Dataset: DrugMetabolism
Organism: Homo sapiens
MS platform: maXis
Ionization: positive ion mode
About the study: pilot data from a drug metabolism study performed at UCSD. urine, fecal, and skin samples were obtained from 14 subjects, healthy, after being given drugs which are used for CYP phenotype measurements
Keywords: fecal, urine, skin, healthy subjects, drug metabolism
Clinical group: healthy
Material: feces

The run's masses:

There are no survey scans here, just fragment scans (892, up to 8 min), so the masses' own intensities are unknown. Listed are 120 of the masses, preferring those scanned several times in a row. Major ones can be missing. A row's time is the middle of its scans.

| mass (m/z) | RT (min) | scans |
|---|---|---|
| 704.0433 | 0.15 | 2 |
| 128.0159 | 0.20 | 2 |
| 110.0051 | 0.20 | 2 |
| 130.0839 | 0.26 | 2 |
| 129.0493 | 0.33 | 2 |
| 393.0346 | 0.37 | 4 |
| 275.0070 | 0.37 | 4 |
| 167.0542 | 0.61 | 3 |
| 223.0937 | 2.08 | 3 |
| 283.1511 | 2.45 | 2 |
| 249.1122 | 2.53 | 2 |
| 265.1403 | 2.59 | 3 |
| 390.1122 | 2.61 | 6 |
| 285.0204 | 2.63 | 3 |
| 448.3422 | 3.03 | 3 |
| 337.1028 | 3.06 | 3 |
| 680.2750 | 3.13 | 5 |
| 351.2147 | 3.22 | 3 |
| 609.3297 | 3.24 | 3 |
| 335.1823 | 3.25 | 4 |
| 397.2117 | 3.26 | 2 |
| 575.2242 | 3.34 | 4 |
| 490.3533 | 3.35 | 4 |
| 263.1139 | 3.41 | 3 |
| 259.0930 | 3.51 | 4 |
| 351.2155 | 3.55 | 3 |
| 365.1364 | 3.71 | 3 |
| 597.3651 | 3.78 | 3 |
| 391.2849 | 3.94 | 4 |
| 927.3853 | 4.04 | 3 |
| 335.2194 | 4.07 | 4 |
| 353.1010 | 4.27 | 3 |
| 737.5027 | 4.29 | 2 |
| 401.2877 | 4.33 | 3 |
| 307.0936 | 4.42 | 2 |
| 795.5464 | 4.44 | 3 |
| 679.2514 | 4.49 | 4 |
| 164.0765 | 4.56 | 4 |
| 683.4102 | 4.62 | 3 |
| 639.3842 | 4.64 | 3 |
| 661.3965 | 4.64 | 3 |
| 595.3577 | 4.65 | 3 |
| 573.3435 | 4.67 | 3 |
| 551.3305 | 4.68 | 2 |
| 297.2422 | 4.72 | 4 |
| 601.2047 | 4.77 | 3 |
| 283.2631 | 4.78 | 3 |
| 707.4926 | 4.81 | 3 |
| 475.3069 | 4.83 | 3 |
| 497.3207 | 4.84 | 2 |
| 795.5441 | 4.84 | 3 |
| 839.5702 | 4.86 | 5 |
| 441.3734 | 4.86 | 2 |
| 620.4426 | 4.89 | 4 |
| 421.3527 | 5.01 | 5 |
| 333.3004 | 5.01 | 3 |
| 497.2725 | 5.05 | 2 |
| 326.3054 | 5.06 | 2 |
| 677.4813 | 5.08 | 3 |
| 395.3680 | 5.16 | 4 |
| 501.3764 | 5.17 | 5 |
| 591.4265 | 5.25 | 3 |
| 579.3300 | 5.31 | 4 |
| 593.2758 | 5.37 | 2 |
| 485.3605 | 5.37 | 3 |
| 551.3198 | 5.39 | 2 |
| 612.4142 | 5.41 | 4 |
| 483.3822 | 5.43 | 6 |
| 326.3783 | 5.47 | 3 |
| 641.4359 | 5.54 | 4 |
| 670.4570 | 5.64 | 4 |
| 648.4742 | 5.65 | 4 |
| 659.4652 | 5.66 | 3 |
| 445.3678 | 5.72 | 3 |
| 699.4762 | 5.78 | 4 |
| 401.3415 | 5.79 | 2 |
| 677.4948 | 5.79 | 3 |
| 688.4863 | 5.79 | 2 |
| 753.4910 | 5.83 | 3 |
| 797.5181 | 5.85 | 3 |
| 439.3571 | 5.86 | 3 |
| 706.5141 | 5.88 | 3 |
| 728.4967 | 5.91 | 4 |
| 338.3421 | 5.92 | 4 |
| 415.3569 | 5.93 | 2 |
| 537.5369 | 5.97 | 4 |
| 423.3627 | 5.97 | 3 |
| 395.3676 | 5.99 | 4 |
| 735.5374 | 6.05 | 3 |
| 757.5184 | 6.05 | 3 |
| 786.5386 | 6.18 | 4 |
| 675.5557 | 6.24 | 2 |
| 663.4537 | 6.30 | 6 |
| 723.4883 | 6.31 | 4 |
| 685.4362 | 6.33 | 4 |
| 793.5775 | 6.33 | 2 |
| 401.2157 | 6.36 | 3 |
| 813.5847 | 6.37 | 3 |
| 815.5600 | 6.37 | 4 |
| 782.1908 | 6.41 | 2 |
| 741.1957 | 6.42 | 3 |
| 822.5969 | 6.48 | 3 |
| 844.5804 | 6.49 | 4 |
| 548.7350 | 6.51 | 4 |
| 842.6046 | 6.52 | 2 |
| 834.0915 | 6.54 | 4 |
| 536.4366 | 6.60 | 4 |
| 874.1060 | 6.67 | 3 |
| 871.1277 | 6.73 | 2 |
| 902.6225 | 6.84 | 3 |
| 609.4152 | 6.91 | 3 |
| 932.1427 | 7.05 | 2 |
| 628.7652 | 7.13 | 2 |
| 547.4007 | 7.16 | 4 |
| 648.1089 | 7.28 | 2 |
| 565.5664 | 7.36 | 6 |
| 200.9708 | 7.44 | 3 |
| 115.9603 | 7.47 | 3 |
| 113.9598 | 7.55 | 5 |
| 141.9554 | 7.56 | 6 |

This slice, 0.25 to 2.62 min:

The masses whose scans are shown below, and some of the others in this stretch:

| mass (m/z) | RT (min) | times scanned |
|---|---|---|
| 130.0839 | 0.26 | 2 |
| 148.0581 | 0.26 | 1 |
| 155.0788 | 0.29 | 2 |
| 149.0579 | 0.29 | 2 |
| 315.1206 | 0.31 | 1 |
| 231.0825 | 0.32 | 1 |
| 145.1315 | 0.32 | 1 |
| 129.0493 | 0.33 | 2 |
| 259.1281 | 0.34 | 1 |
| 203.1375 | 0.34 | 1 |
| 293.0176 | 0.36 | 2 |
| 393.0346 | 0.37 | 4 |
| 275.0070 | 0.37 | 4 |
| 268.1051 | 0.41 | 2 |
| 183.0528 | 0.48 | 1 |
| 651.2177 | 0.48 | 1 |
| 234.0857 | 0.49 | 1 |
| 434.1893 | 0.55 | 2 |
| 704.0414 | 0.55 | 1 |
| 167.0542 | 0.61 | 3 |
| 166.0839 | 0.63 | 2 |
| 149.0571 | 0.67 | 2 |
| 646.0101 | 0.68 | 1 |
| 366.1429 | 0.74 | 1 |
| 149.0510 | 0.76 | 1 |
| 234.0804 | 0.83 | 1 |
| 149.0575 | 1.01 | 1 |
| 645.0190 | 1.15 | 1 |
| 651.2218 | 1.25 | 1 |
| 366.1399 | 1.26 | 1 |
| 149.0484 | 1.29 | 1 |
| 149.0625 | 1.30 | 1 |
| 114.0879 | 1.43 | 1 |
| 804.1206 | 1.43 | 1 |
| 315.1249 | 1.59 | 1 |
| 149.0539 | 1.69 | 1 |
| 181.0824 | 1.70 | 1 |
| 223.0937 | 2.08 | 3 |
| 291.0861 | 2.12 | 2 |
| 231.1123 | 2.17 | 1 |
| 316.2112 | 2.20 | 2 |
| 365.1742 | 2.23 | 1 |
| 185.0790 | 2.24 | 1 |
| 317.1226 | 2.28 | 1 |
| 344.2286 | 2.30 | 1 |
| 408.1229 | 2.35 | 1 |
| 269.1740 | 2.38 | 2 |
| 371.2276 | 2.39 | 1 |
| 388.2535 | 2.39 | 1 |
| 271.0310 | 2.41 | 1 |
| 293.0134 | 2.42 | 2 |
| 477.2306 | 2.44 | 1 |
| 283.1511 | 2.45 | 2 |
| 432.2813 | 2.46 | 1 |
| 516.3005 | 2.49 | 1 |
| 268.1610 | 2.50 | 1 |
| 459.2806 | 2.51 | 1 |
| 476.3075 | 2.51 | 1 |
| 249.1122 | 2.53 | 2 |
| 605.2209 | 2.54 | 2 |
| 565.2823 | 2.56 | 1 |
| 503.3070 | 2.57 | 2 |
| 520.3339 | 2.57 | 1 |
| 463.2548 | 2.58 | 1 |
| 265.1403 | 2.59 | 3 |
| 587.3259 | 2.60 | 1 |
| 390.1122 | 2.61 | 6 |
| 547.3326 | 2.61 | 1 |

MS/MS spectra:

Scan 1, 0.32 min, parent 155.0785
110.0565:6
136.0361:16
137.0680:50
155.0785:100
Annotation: Best ion formula, uncertain: C5H12N2NaO2+.
Annotated peaks:
  155.0785 C5H12N2NaO2+ precursor
  137.0680 C5H10N2NaO+
  110.0565 C4H9NNaO+

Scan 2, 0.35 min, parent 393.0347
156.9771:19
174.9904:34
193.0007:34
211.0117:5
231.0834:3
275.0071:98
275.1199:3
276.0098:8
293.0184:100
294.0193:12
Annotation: Likely metal adduct ion.

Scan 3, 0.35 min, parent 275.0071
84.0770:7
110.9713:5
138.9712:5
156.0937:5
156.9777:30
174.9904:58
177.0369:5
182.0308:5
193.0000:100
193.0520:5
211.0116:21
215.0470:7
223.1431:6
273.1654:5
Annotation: Likely metal adduct ion. A better scan would help confirm this.

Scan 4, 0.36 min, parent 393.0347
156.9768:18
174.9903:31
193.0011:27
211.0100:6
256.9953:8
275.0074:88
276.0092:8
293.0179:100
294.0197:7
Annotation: Likely metal adduct ion.

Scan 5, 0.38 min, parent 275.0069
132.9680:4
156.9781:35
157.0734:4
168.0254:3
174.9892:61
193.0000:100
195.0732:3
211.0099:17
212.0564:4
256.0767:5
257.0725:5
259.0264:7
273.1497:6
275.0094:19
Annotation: Likely metal adduct ion. A better scan would help confirm this.

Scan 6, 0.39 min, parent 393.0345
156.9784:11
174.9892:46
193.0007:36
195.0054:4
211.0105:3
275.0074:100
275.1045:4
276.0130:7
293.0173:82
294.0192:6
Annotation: Likely metal adduct ion.

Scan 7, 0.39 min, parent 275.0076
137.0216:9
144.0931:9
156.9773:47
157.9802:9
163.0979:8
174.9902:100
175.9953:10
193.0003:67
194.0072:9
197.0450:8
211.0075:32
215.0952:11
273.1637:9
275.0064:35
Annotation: Likely metal adduct ion. A better scan would help confirm this.

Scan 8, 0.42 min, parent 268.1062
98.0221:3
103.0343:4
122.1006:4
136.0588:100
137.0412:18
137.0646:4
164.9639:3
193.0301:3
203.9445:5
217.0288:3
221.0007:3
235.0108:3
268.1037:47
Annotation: [M+H]+ of C10H13N5O4, probably Adenosine, Nc1ncnc2c1ncn2C1OC(CO)C(O)C1O. A better scan would help confirm this.
Ranked candidates for C10H13N5O4 [M+H]+:
  Adenosine, Nc1ncnc2c1ncn2C1OC(CO)C(O)C1O 0.75
  not listed 0.25
Annotated peaks:
  268.1037 C10H14N5O4+ precursor
  136.0588 C4H10NO4+

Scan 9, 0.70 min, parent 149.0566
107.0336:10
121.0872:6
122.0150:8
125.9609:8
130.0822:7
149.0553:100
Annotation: Best ion formula, uncertain: C7H10NaO2+. A better scan would help confirm this.

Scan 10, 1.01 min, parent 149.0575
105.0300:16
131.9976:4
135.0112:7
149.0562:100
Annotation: Best ion formula, uncertain: C7H10NaO2+. A better scan would help confirm this.
Annotated peaks:
  149.0562 C7H10NaO2+ precursor
  105.0300 C5H6NaO+

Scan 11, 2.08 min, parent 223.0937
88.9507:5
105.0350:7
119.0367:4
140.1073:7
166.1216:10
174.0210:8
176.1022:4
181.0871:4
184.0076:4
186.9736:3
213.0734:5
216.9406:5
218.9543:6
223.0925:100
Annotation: Best ion formula, uncertain: C10H16NaO4+. A better scan would help confirm this.

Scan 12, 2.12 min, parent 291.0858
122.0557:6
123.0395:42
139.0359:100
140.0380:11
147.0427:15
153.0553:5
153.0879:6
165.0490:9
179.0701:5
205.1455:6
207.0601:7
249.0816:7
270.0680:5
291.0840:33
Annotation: The ion is C15H15O6+. A better scan would help confirm this. Some main peaks are unassigned, so the spectrum may be mixed.

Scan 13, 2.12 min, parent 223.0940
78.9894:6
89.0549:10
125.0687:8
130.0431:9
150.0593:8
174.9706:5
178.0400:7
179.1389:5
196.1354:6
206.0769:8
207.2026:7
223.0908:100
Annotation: Best ion formula, uncertain: C10H16NaO4+. A better scan would help confirm this.

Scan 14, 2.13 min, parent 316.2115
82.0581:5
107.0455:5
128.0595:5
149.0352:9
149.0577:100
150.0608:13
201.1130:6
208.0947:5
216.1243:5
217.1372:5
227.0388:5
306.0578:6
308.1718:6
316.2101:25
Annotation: The ion is C16H30NO5+. A better scan would help confirm this.
Annotated peaks:
  316.2101 C16H30NO5+ precursor
  216.1243 C10H18NO4+
  201.1130 C10H17O4+
  149.0577 C9H9O2+

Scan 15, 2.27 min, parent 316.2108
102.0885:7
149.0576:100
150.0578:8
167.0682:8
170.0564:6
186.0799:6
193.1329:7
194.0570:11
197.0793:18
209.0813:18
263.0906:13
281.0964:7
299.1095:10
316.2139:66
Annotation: Best ion formula, uncertain: C16H30NO5+. A better scan would help confirm this.
Annotated peaks:
  316.2139 C16H30NO5+ precursor
  167.0682 C9H11O3+
  149.0576 C9H9O2+

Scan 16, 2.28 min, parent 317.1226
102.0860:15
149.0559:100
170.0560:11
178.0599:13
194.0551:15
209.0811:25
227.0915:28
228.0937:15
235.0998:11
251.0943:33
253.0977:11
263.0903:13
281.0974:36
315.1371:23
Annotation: The ion is C14H21O8+. A better scan would help confirm this.

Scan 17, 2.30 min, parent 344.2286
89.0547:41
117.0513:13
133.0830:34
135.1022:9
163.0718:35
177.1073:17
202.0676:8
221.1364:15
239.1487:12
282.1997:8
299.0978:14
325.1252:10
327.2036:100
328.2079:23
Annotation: Best ion formula, uncertain: C14H34NO8+. A better scan would help confirm this. Some main peaks are unassigned, so the spectrum may be mixed.

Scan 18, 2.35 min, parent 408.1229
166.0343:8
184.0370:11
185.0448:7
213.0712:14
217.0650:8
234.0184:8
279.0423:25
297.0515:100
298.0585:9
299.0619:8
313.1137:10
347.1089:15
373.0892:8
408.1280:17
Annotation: Best ion formula, uncertain: C18H22N3O6S+. Another ion of the same compound would help confirm this.
Annotated peaks:
  313.1137 C17H17N2O4+
  299.0619 C15H11N2O5+
  279.0423 C12H11N2O4S+
  185.0448 C8H9O5+
  166.0343 C4H8NO6+

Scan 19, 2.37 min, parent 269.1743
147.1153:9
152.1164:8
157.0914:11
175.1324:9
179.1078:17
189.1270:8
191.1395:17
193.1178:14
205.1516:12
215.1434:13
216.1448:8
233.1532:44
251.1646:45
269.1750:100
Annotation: Best ion formula, uncertain: C15H25O4+.

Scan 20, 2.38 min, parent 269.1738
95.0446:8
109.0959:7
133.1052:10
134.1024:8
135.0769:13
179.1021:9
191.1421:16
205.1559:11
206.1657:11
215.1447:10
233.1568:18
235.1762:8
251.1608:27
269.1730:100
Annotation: Best ion formula, uncertain: C15H25O4+.

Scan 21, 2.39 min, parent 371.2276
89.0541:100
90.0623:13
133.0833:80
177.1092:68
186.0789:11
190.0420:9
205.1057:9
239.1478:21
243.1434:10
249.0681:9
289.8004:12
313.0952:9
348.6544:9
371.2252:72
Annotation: The ion is C16H35O9+. A better scan would help confirm this. Some main peaks are unassigned, so the spectrum may be mixed.

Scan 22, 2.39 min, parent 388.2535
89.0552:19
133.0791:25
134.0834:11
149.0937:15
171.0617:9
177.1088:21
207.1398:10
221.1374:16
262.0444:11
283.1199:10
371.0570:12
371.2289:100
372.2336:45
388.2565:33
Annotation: The ion is C16H38NO9+. A better scan would help confirm this.

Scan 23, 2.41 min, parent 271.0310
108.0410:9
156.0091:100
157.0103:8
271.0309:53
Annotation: Level 2: sulfamethizole | C9H10N4O2S2 | [M+H]+ | O=S(=O)(Nc1nnc(C)s1)c1ccc(N)cc1. Belongs to Benzenoids > Benzene and substituted derivatives.

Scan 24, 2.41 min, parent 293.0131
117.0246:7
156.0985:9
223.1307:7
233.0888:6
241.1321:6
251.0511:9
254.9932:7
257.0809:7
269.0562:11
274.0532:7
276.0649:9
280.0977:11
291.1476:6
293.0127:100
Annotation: Elutes with scan 23, and the two masses fit one molecule, C9H10N4O2S2, as [M+H]+ there and [M+Na]+ here. So this ion is probably C9H10N4NaO2S2+.

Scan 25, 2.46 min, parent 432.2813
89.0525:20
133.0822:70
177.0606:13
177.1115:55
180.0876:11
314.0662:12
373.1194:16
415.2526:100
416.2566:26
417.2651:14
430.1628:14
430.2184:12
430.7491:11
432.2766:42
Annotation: The ion is C18H42NO10+. Another ion of the same compound would help confirm this.

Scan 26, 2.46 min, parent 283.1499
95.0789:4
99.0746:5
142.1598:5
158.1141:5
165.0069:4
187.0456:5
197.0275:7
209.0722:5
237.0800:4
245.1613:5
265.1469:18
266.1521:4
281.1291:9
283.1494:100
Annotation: Best ion formula, uncertain: C13H24NaO5+. A better scan would help confirm this.

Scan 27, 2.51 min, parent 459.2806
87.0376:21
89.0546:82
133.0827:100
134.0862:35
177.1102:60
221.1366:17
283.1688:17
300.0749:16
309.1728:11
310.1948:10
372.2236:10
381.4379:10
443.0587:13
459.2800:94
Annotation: The ion is C20H43O11+. Some main peaks are unassigned, so the spectrum may be mixed.

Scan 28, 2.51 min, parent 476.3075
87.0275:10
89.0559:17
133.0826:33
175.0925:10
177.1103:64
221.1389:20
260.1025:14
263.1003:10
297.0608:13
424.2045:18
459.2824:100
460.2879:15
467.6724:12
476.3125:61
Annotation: Formula candidates: C24H43N3NaO5+ 0.10. Losses from the precursor: NH3 to 459.2824.

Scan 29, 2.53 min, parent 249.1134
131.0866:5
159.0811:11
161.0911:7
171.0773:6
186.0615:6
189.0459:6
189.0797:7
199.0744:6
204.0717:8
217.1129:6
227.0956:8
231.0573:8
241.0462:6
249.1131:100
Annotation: The ion is C14H17O4+. A better scan would help confirm this.

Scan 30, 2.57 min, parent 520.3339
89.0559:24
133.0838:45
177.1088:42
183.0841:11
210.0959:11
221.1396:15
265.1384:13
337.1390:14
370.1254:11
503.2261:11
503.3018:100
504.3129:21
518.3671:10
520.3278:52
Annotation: [M+NH4]+ of C22H46O12, probably undecaethylene glycol, OCCOCCOCCOCCOCCOCCOCCOCCOCCOCCOCCO.
Ranked candidates for C22H46O12 [M+NH4]+:
  undecaethylene glycol, OCCOCCOCCOCCOCCOCCOCCOCCOCCOCCOCCO 0.82
  not listed 0.18
Annotated peaks:
  520.3278 C22H50NO12+ precursor
  503.3018 C22H47O12+
  210.0959 C7H16NO6+
  183.0841 C6H15O6+
  133.0838 C6H13O3+

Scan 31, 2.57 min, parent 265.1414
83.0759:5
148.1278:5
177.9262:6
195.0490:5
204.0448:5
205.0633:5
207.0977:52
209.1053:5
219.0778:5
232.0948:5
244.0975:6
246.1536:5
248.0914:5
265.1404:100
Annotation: The ion is C15H21O4+. A better scan would help confirm this.

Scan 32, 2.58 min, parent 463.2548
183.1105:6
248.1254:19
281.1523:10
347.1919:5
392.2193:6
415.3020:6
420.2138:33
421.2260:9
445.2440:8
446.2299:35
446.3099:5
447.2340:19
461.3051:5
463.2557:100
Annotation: Formula candidates: C23H35N4O6+ 0.62; C20H39N4O6S+ 0.18. If right, neutral C23H34N4O6, [M+H]+. Under C23H35N4O6+: fragments: 446.2299 C23H32N3O6+, 445.2440 C23H33N4O5+, 420.2138 C21H30N3O6+, 281.1523 C19H21O2+, 183.1105 C9H15N2O2+. Losses from the precursor: NH3 to 446.2299, H2O to 445.2440.

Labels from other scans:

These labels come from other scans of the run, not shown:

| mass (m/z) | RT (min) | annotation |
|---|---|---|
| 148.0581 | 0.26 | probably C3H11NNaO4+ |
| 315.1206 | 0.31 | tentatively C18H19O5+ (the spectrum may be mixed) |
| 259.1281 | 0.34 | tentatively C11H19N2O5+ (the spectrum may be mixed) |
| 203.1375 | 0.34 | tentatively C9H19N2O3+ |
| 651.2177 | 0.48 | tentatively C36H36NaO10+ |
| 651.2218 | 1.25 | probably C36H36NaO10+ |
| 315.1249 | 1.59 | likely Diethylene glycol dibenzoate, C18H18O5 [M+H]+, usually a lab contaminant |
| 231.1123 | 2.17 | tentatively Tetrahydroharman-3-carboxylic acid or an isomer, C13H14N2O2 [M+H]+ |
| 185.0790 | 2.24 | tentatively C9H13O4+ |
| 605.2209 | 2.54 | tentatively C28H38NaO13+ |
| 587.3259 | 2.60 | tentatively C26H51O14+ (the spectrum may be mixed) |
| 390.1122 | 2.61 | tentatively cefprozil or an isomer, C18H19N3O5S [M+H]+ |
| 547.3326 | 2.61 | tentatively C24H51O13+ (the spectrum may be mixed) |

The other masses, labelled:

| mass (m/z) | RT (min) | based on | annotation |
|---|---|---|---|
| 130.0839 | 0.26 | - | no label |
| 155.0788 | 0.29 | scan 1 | tentatively C5H12N2NaO2+ |
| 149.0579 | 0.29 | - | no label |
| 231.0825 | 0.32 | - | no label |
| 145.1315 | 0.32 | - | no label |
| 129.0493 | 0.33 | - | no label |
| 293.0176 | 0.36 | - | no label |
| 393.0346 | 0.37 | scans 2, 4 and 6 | probably a metal adduct ion |
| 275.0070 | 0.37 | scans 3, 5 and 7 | probably a metal adduct ion |
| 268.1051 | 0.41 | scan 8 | likely Adenosine, C10H13N5O4 [M+H]+ |
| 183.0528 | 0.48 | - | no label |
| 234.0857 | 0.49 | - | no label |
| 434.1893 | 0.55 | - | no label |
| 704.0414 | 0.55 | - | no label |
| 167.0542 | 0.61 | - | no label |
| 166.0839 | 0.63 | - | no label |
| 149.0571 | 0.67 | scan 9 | tentatively C7H10NaO2+ |
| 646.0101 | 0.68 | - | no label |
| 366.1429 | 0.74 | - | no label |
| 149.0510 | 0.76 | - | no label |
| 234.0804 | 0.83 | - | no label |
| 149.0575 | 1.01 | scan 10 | tentatively C7H10NaO2+ |
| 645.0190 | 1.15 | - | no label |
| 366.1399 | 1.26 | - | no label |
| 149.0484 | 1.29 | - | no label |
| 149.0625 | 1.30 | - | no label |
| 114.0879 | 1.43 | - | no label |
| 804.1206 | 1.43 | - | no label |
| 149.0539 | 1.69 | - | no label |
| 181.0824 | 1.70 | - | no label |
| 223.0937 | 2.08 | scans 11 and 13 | tentatively C10H16NaO4+ |
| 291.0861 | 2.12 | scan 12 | probably C15H15O6+ (the spectrum may be mixed) |
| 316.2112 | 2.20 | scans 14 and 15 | probably C16H30NO5+ |
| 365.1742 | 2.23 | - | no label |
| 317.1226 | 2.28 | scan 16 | probably C14H21O8+ |
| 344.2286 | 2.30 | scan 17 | tentatively C14H34NO8+ (the spectrum may be mixed), in a PEG-type series, so probably a contaminant |
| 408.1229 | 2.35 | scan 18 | tentatively C18H22N3O6S+ |
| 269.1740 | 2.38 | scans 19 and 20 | tentatively C15H25O4+ |
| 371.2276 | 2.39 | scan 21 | probably C16H35O9+ (the spectrum may be mixed) |
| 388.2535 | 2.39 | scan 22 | probably C16H38NO9+, in a PEG-type series, so probably a contaminant |
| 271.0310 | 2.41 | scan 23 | putatively sulfamethizole, C9H10N4O2S2 [M+H]+, often an added standard |
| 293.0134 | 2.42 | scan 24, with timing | probably [M+Na]+ of the molecule that gives 271.0310 (putatively sulfamethizole), often an added standard |
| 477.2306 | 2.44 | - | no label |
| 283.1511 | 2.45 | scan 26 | tentatively C13H24NaO5+ |
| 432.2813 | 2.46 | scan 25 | probably C18H42NO10+, in a PEG-type series, so probably a contaminant |
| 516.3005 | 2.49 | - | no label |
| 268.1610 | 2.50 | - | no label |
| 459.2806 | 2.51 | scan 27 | probably C20H43O11+ (the spectrum may be mixed) |
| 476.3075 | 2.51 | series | probably an ethoxylated polymer, in a series with steps of C2H4O |
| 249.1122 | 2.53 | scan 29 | probably C14H17O4+ |
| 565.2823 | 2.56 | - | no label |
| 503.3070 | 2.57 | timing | probably [M+H]+ of the molecule that gives 520.3339 (likely undecaethylene glycol), usually a lab contaminant |
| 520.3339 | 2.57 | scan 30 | likely undecaethylene glycol, C22H46O12 [M+NH4]+, usually a lab contaminant |
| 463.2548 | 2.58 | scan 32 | no label |
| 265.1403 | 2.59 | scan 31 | probably C15H21O4+ |

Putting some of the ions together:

- At 2.41 min, 2 masses probably come from one molecule, putatively sulfamethizole (C9H10N4O2S2), often an added standard: 271.0310 [M+H]+ and 293.0134 [M+Na]+.
- At 2.57 min, 2 masses probably come from one molecule, likely undecaethylene glycol (C22H46O12), usually a lab contaminant: 520.3339 [M+NH4]+ and 503.3070 [M+H]+.